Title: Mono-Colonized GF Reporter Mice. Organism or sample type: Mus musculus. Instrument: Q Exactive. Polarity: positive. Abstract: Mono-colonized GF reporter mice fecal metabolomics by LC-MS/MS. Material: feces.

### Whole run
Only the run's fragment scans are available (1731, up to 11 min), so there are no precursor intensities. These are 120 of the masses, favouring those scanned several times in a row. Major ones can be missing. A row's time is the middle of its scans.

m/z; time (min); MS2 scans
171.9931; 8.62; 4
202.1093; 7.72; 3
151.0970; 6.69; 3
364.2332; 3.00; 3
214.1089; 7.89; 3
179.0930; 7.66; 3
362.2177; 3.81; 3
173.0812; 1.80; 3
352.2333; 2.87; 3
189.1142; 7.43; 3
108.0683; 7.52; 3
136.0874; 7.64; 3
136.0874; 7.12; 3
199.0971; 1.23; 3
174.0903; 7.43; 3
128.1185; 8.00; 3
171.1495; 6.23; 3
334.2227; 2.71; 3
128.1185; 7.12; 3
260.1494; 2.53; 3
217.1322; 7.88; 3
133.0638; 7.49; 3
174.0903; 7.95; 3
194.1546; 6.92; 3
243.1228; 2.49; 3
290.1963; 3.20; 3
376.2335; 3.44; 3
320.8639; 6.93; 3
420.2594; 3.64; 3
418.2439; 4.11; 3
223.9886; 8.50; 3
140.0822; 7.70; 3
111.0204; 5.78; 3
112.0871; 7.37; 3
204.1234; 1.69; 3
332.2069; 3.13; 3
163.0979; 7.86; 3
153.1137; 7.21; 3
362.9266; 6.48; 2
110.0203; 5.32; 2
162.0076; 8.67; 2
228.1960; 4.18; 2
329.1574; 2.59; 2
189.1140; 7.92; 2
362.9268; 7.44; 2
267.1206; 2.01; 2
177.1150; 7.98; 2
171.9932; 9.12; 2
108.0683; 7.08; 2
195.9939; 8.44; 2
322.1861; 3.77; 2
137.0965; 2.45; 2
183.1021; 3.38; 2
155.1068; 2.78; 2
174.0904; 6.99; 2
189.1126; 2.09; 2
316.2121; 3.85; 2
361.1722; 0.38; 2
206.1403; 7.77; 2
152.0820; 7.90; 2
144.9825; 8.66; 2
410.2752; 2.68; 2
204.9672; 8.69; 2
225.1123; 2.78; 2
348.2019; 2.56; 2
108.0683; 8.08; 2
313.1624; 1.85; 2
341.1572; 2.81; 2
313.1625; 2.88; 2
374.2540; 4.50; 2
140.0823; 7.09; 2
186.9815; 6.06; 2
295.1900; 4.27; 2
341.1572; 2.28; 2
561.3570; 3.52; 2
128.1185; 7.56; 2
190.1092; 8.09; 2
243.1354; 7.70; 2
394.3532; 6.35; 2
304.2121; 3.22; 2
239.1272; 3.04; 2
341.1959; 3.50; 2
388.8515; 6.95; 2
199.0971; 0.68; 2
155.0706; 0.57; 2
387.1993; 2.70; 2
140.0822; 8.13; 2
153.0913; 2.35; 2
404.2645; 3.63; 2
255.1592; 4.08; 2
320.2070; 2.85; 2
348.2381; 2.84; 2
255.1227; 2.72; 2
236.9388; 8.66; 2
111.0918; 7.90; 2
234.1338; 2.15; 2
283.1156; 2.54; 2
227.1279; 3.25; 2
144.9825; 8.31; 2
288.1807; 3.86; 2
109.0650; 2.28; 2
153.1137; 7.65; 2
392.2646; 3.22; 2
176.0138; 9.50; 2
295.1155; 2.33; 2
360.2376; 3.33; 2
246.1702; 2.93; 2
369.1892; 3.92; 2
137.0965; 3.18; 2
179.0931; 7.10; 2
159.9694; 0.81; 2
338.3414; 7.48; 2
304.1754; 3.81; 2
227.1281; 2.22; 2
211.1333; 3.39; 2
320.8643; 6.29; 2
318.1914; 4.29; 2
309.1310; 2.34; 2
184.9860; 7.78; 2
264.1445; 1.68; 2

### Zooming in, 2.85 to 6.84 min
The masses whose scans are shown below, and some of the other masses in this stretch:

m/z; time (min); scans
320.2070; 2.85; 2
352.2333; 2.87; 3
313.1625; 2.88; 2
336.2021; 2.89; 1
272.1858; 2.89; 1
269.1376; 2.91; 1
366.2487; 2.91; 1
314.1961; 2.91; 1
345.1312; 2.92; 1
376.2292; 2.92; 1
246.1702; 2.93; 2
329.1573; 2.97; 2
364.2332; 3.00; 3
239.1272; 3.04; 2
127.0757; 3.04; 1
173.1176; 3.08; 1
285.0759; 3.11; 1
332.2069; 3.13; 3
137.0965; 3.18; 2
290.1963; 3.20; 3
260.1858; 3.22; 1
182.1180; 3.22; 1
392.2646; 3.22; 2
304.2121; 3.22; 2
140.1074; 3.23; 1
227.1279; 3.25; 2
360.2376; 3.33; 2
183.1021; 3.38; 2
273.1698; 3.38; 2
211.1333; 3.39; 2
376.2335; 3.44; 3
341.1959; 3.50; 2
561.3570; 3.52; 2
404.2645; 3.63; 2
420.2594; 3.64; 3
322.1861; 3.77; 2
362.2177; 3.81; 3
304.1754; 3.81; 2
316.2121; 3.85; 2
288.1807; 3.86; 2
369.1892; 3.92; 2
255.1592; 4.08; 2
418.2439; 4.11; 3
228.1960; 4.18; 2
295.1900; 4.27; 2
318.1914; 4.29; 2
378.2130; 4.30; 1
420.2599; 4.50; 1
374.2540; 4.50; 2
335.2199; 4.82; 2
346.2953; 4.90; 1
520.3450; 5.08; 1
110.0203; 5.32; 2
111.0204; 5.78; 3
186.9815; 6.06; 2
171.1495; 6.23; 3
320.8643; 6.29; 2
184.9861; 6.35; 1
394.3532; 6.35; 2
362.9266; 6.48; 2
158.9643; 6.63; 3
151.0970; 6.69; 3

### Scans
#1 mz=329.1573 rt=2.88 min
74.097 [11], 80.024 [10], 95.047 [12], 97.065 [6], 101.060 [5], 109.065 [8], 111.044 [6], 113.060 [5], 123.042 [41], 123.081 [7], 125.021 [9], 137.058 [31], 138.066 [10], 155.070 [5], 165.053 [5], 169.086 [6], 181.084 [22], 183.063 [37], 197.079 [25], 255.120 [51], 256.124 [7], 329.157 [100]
Likely formula C14H26O7 ([M+Na]+, ion C14H26NaO7+). (p = 0.80).
Peak assignments: 95.047 = C4H8NaO+ | 97.065 = C6H9O+ | 101.060 = C5H9O2+ | 109.065 = C7H9O+ | 111.044 = C6H7O2+ | 113.060 = C6H9O2+ | 123.042 = C5H8NaO2+ | 125.021 = C4H6NaO3+ | 137.058 = C6H10NaO2+ | 155.070 = C8H11O3+ | 165.053 = C7H10NaO3+ | 169.086 = C9H13O3+ | 181.084 = C8H14NaO3+ | 183.063 = C7H12NaO4+ | 197.079 = C8H14NaO4+ | 255.120 = C11H20NaO5+ loss of C3H6O2 | 329.157 = C14H26NaO7+ precursor

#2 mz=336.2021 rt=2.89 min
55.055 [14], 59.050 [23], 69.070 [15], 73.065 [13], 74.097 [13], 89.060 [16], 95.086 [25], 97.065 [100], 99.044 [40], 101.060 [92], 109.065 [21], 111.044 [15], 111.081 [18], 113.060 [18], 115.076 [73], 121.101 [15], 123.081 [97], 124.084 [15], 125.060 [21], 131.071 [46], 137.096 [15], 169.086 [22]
Likely formula C15H26O7 ([M+NH4]+, ion C15H30NO7+). (p = 0.87).
Peak assignments: 55.055 = C4H7+ | 59.050 = C3H7O+ | 69.070 = C5H9+ | 73.065 = C4H9O+ | 89.060 = C4H9O2+ | 95.086 = C7H11+ | 97.065 = C6H9O+ | 99.044 = C5H7O2+ | 101.060 = C5H9O2+ | 109.065 = C7H9O+ | 111.044 = C6H7O2+ | 111.081 = C7H11O+ | 113.060 = C6H9O2+ | 115.076 = C6H11O2+ | 121.101 = C9H13+ | 125.060 = C7H9O2+ | 131.071 = C6H11O3+ | 137.096 = C9H13O+ | 169.086 = C9H13O3+

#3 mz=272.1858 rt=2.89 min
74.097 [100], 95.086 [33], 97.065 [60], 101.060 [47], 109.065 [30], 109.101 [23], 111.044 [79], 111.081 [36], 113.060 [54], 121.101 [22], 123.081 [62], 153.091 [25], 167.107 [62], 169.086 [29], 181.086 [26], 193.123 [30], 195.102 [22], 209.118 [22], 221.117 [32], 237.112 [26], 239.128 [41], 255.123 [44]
Tentative composition C14H26NO4+. (p = 0.59).
Peak assignments: 95.086 = C7H11+ | 97.065 = C6H9O+ | 101.060 = C5H9O2+ | 109.065 = C7H9O+ | 109.101 = C8H13+ | 111.044 = C6H7O2+ | 111.081 = C7H11O+ | 113.060 = C6H9O2+ | 121.101 = C9H13+ | 153.091 = C9H13O2+ | 167.107 = C10H15O2+ | 169.086 = C9H13O3+ | 193.123 = C12H17O2+ | 195.102 = C11H15O3+ | 209.118 = C12H17O3+

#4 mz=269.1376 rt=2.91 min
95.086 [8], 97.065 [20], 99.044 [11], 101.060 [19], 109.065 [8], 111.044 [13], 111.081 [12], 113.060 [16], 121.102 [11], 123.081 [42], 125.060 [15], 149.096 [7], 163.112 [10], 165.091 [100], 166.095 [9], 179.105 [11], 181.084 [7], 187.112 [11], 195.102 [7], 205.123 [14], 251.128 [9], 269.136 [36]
Tentative composition C14H21O5+. This ion alone may not settle the call. (p = 0.90).
Peak assignments: 95.086 = C7H11+ | 97.065 = C6H9O+ | 99.044 = C5H7O2+ | 101.060 = C5H9O2+ | 109.065 = C7H9O+ | 111.044 = C6H7O2+ | 111.081 = C7H11O+ | 113.060 = C6H9O2+ | 121.102 = C9H13+ | 125.060 = C7H9O2+ | 149.096 = C10H13O+ | 163.112 = C11H15O+ | 165.091 = C10H13O2+ | 187.112 = C13H15O+ | 195.102 = C11H15O3+ loss of C3H6O2 | 205.123 = C13H17O2+ loss of CH2O2 + H2O | 251.128 = C14H19O4+ loss of H2O | 269.136 = C14H21O5+ precursor

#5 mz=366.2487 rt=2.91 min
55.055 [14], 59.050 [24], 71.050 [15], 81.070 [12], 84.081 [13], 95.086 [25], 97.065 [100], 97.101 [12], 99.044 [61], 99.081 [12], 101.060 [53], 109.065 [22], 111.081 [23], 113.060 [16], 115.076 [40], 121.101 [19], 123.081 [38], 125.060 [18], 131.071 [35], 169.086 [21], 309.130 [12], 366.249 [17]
Likely formula C17H32O7 ([M+NH4]+, ion C17H36NO7+). (p = 0.87).
Peak assignments: 55.055 = C4H7+ | 59.050 = C3H7O+ | 71.050 = C4H7O+ | 81.070 = C6H9+ | 95.086 = C7H11+ | 97.065 = C6H9O+ | 97.101 = C7H13+ | 99.044 = C5H7O2+ | 99.081 = C6H11O+ | 101.060 = C5H9O2+ | 109.065 = C7H9O+ | 111.081 = C7H11O+ | 113.060 = C6H9O2+ | 115.076 = C6H11O2+ | 121.101 = C9H13+ | 125.060 = C7H9O2+ | 131.071 = C6H11O3+ | 169.086 = C9H13O3+ | 366.249 = C17H36NO7+ precursor

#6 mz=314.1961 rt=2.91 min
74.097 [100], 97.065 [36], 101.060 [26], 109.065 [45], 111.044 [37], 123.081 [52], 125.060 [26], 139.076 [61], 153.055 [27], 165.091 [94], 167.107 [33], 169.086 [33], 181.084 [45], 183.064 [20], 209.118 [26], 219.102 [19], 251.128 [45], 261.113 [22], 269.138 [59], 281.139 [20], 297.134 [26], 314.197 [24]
The ion is C16H28NO5+. This scan alone may not settle the call. (p = 0.92).
Peak assignments: 97.065 = C6H9O+ | 101.060 = C5H9O2+ | 109.065 = C7H9O+ | 111.044 = C6H7O2+ | 125.060 = C7H9O2+ | 139.076 = C8H11O2+ | 153.055 = C8H9O3+ | 165.091 = C10H13O2+ | 167.107 = C10H15O2+ | 169.086 = C9H13O3+ | 209.118 = C12H17O3+ | 219.102 = C13H15O3+ | 251.128 = C14H19O4+ | 269.138 = C14H21O5+ loss of C2H7N | 314.197 = C16H28NO5+ precursor

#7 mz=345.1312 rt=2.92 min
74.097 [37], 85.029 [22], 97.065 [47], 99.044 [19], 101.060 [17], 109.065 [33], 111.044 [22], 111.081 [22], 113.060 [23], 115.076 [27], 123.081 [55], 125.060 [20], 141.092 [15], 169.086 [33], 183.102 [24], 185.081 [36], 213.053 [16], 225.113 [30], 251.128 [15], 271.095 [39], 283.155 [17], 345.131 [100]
Elutes with scan 1, and the two masses fit one molecule, C14H26O7, as [M+Na]+ there and [M+K]+ here. From this scan alone: Tentative composition C17H22NaO6+. (p = 0.77).
Peak assignments: 85.029 = C4H5O2+ | 97.065 = C6H9O+ | 99.044 = C5H7O2+ | 101.060 = C5H9O2+ | 109.065 = C7H9O+ | 111.044 = C6H7O2+ | 111.081 = C7H11O+ | 113.060 = C6H9O2+ | 115.076 = C6H11O2+ | 125.060 = C7H9O2+ | 141.092 = C8H13O2+ | 169.086 = C9H13O3+ | 183.102 = C10H15O3+ | 185.081 = C9H13O4+ | 213.053 = C11H10NaO3+ | 225.113 = C12H17O4+ | 251.128 = C14H19O4+ loss of C3H3NaO2 | 271.095 = C14H16NaO4+ loss of C3H6O2 | 345.131 = C17H22NaO6+ precursor

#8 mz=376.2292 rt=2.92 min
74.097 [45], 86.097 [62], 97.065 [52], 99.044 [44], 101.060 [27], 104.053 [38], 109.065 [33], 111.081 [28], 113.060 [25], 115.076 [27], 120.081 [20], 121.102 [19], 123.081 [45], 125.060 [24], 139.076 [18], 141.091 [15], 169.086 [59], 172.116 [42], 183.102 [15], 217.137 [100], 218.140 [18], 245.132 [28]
Fragments with one fitting formula: 141.091 C8H13O2+, 139.076 C8H11O2+, 125.060 C7H9O2+, 121.102 C9H13+, 120.081 C8H10N+, 115.076 C6H11O2+, 113.060 C6H9O2+, 111.081 C7H11O+, 109.065 C7H9O+, 101.060 C5H9O2+, 99.044 C5H7O2+, 97.065 C6H9O+, 86.097 C5H12N+, 74.097 C4H12N+. Often a marker: 120.081 (phenylalanine immonium), 86.097 (leucine or isoleucine immonium); isomers are possible.

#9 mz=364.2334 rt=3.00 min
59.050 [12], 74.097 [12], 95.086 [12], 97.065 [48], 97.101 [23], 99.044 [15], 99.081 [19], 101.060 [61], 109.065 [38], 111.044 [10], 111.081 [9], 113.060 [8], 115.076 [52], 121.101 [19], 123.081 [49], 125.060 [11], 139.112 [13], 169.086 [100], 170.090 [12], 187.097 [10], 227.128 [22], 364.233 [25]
Likely formula C17H30O7 ([M+NH4]+, ion C17H34NO7+). (p = 0.88).
Peak assignments: 59.050 = C3H7O+ | 95.086 = C7H11+ | 97.065 = C6H9O+ | 97.101 = C7H13+ | 99.044 = C5H7O2+ | 99.081 = C6H11O+ | 101.060 = C5H9O2+ | 109.065 = C7H9O+ | 111.044 = C6H7O2+ | 111.081 = C7H11O+ | 113.060 = C6H9O2+ | 115.076 = C6H11O2+ | 121.101 = C9H13+ | 125.060 = C7H9O2+ | 139.112 = C9H15O+ | 169.086 = C9H13O3+ | 187.097 = C9H15O4+ | 364.233 = C17H34NO7+ precursor

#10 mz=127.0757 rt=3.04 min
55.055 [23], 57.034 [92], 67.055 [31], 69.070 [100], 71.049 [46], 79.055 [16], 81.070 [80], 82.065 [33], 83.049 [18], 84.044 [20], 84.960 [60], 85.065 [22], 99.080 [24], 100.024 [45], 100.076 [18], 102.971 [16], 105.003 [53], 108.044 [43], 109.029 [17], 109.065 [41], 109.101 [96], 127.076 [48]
Likely formula C7H10O2 ([M+H]+, ion C7H11O2+). (p = 0.88).
Peak assignments: 55.055 = C4H7+ loss of C3H4O2 | 57.034 = C3H5O+ loss of C4H6O | 67.055 = C5H7+ loss of C2H4O2 | 69.070 = C5H9+ loss of C2H2O2 | 71.049 = C4H7O+ loss of C3H4O | 79.055 = C6H7+ loss of CH4O2 | 81.070 = C6H9+ loss of CH2O2 | 83.049 = C5H7O+ loss of C2H4O | 85.065 = C5H9O+ loss of C2H2O | 99.080 = C6H11O+ loss of CO | 109.065 = C7H9O+ loss of H2O | 127.076 = C7H11O2+ precursor

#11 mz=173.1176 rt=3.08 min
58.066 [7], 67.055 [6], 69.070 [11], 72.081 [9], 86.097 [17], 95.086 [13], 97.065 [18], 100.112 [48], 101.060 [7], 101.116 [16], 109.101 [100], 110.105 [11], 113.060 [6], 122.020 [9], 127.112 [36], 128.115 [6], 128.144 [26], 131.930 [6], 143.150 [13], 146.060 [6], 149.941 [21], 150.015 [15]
Neutral losses: CH2O2 to 127.112, CH2O2 + H2O to 109.101. Fragments with one fitting formula: 127.112 C8H15O+, 113.060 C6H9O2+, 109.101 C8H13+, 101.060 C5H9O2+, 100.112 C6H14N+, 97.065 C6H9O+, 95.086 C7H11+, 69.070 C5H9+, 67.055 C5H7+.

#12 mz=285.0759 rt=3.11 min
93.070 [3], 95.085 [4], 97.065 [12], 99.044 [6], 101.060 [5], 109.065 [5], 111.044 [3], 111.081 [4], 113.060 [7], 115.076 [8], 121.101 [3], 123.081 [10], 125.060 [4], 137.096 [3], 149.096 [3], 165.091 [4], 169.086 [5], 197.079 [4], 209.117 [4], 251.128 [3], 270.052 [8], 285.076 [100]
Likely formula C16H12O5 ([M+H]+, ion C16H13O5+).

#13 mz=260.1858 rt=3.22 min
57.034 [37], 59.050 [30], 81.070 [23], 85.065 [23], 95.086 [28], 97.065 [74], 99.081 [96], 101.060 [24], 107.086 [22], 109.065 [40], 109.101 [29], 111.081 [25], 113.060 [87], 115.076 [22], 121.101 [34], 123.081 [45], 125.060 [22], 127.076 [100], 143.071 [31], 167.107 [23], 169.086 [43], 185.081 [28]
Likely formula C13H22O4 ([M+NH4]+, ion C13H26NO4+). (p = 0.89).
Peak assignments: 57.034 = C3H5O+ | 59.050 = C3H7O+ | 81.070 = C6H9+ | 85.065 = C5H9O+ | 95.086 = C7H11+ | 97.065 = C6H9O+ | 99.081 = C6H11O+ | 101.060 = C5H9O2+ | 107.086 = C8H11+ | 109.065 = C7H9O+ | 109.101 = C8H13+ | 111.081 = C7H11O+ | 113.060 = C6H9O2+ | 115.076 = C6H11O2+ | 121.101 = C9H13+ | 125.060 = C7H9O2+ | 127.076 = C7H11O2+ | 143.071 = C7H11O3+ | 167.107 = C10H15O2+

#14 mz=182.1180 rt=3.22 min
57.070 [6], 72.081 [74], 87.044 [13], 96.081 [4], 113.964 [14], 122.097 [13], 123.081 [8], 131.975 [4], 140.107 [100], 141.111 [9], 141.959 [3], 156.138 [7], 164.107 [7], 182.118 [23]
Likely formula C10H15NO2 ([M+H]+, ion C10H16NO2+). (p = 0.83).
Peak assignments: 57.070 = C4H9+ | 72.081 = C4H10N+ | 87.044 = C4H7O2+ loss of C6H9N | 96.081 = C6H10N+ loss of C4H6O2 | 122.097 = C8H12N+ loss of C2H4O2 | 140.107 = C8H14NO+ loss of C2H2O | 164.107 = C10H14NO+ loss of H2O | 182.118 = C10H16NO2+ precursor

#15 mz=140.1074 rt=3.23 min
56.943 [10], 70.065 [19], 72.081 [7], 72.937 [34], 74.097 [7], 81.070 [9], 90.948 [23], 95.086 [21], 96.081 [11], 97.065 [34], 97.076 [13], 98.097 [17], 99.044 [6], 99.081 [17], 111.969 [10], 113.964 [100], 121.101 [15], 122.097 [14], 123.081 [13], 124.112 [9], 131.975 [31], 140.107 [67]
Tentative composition C8H14NO+.

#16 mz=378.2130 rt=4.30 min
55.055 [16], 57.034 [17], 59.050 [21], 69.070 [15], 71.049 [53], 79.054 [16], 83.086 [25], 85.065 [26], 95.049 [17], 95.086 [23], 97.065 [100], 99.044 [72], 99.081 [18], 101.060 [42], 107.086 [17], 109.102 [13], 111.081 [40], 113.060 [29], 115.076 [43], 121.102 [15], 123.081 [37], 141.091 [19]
Tentative composition C17H32NO8+. (p = 0.63).
Peak assignments: 55.055 = C4H7+ | 57.034 = C3H5O+ | 59.050 = C3H7O+ | 69.070 = C5H9+ | 71.049 = C4H7O+ | 79.054 = C6H7+ | 83.086 = C6H11+ | 85.065 = C5H9O+ | 95.049 = C6H7O+ | 95.086 = C7H11+ | 97.065 = C6H9O+ | 99.044 = C5H7O2+ | 99.081 = C6H11O+ | 101.060 = C5H9O2+ | 107.086 = C8H11+ | 109.102 = C8H13+ | 111.081 = C7H11O+ | 113.060 = C6H9O2+ | 115.076 = C6H11O2+ | 121.102 = C9H13+ | 141.091 = C8H13O2+

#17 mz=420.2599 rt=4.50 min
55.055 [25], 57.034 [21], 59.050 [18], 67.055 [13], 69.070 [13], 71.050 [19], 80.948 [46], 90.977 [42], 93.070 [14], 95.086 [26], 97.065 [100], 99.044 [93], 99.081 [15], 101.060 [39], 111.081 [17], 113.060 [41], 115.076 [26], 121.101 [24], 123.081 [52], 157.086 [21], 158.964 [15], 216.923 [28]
Likely formula C20H34O8 ([M+NH4]+, ion C20H38NO8+). (p = 0.90).
Peak assignments: 55.055 = C4H7+ | 57.034 = C3H5O+ | 59.050 = C3H7O+ | 67.055 = C5H7+ | 69.070 = C5H9+ | 71.050 = C4H7O+ | 93.070 = C7H9+ | 95.086 = C7H11+ | 97.065 = C6H9O+ | 99.044 = C5H7O2+ | 99.081 = C6H11O+ | 101.060 = C5H9O2+ | 111.081 = C7H11O+ | 113.060 = C6H9O2+ | 115.076 = C6H11O2+ | 121.101 = C9H13+ | 157.086 = C8H13O3+

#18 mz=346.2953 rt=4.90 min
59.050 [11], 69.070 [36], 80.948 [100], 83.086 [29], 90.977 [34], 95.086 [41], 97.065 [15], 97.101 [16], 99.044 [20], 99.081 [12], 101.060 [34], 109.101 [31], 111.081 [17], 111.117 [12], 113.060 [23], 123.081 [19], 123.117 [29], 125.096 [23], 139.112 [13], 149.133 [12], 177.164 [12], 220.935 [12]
Likely formula C19H36O4 ([M+NH4]+, ion C19H40NO4+). (p = 0.91).
Peak assignments: 59.050 = C3H7O+ | 69.070 = C5H9+ | 83.086 = C6H11+ | 95.086 = C7H11+ | 97.065 = C6H9O+ | 97.101 = C7H13+ | 99.044 = C5H7O2+ | 99.081 = C6H11O+ | 101.060 = C5H9O2+ | 109.101 = C8H13+ | 111.081 = C7H11O+ | 111.117 = C8H15+ | 113.060 = C6H9O2+ | 123.117 = C9H15+ | 125.096 = C8H13O+ | 139.112 = C9H15O+ | 149.133 = C11H17+ | 177.164 = C13H21+

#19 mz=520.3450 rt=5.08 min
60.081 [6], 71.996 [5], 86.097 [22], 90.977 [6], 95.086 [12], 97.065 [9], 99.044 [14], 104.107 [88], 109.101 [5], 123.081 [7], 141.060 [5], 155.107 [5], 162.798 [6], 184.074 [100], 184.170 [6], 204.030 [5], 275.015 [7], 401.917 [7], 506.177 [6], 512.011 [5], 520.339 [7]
Fragments with one fitting formula: 109.101 C8H13+, 104.107 C5H14NO+, 99.044 C5H7O2+, 97.065 C6H9O+, 95.086 C7H11+, 86.097 C5H12N+, 60.081 C3H10N+. Often a marker: 104.107 (choline); isomers are possible.

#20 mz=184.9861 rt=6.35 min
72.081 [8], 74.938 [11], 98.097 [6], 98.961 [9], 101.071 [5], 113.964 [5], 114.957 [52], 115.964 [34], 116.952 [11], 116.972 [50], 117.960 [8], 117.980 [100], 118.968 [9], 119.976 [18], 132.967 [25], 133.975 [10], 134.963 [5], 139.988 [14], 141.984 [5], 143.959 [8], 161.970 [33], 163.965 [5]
No annotation.

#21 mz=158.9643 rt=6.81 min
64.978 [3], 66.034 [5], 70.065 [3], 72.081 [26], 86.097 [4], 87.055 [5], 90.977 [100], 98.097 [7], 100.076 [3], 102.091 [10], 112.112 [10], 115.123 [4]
Reads as salt cluster ion. This scan alone may not settle the call. (p = 0.78)

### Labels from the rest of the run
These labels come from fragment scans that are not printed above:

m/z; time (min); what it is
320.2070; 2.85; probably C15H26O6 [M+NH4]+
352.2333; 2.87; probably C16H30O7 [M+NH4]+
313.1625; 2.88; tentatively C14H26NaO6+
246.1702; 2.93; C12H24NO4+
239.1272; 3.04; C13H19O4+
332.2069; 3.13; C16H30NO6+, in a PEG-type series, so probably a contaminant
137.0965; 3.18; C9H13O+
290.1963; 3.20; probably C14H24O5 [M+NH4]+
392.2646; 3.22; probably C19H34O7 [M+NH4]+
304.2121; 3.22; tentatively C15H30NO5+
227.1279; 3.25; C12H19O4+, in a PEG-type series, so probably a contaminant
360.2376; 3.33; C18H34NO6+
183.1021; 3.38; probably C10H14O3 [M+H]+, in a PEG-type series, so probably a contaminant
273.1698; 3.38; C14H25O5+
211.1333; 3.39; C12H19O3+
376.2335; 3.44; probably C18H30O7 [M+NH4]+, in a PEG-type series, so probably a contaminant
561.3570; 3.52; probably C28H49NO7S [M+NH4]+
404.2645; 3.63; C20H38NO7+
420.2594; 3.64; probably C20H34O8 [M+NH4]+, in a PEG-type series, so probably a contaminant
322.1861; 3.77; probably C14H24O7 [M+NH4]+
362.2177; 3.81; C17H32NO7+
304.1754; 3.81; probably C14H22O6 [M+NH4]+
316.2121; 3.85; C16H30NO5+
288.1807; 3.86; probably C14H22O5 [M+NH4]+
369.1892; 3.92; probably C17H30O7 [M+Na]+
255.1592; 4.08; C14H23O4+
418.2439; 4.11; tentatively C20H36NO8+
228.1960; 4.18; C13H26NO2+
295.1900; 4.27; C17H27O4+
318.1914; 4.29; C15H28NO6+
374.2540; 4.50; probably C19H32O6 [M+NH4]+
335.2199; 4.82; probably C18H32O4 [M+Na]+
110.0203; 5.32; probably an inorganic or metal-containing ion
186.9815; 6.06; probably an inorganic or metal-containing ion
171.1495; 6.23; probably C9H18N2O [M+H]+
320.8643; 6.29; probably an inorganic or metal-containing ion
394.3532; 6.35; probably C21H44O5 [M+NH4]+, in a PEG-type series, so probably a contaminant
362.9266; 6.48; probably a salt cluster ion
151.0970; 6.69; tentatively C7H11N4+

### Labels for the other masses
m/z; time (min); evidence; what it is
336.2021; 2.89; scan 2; probably C15H26O7 [M+NH4]+, in a PEG-type series, so probably a contaminant
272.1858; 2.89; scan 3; tentatively C14H26NO4+
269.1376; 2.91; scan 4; tentatively C14H21O5+
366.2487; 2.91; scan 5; probably C17H32O7 [M+NH4]+
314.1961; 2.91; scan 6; probably C16H28NO5+
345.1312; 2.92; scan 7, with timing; tentatively C17H22NaO6+, though it may just be [M+K]+ of the molecule that gives 329.1573 (C14H26O7)
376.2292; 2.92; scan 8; unassigned
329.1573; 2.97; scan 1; probably C14H26O7 [M+Na]+
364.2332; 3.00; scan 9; probably C17H30O7 [M+NH4]+
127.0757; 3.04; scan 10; probably C7H10O2 [M+H]+
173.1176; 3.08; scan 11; unassigned
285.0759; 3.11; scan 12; probably C16H12O5 [M+H]+
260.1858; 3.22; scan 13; probably C13H22O4 [M+NH4]+
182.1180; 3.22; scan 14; probably C10H15NO2 [M+H]+
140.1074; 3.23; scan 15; tentatively C8H14NO+
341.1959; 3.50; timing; probably [M+H-H2O]+ of the molecule that gives 376.2335 (C18H30O7), in a PEG-type series, so probably a contaminant
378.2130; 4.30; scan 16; tentatively C17H32NO8+
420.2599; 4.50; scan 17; probably C20H34O8 [M+NH4]+
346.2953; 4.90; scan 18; probably C19H36O4 [M+NH4]+
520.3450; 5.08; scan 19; unassigned
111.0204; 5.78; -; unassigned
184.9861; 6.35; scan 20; unassigned
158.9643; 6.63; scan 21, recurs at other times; probably a salt cluster ion (perhaps background, or a peak's tail)

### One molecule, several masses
- At 3.44 min, 2 masses probably come from one molecule, C18H30O7, in a PEG-type series, so probably a contaminant: 376.2335 [M+NH4]+ and 341.1959 [M+H-H2O]+.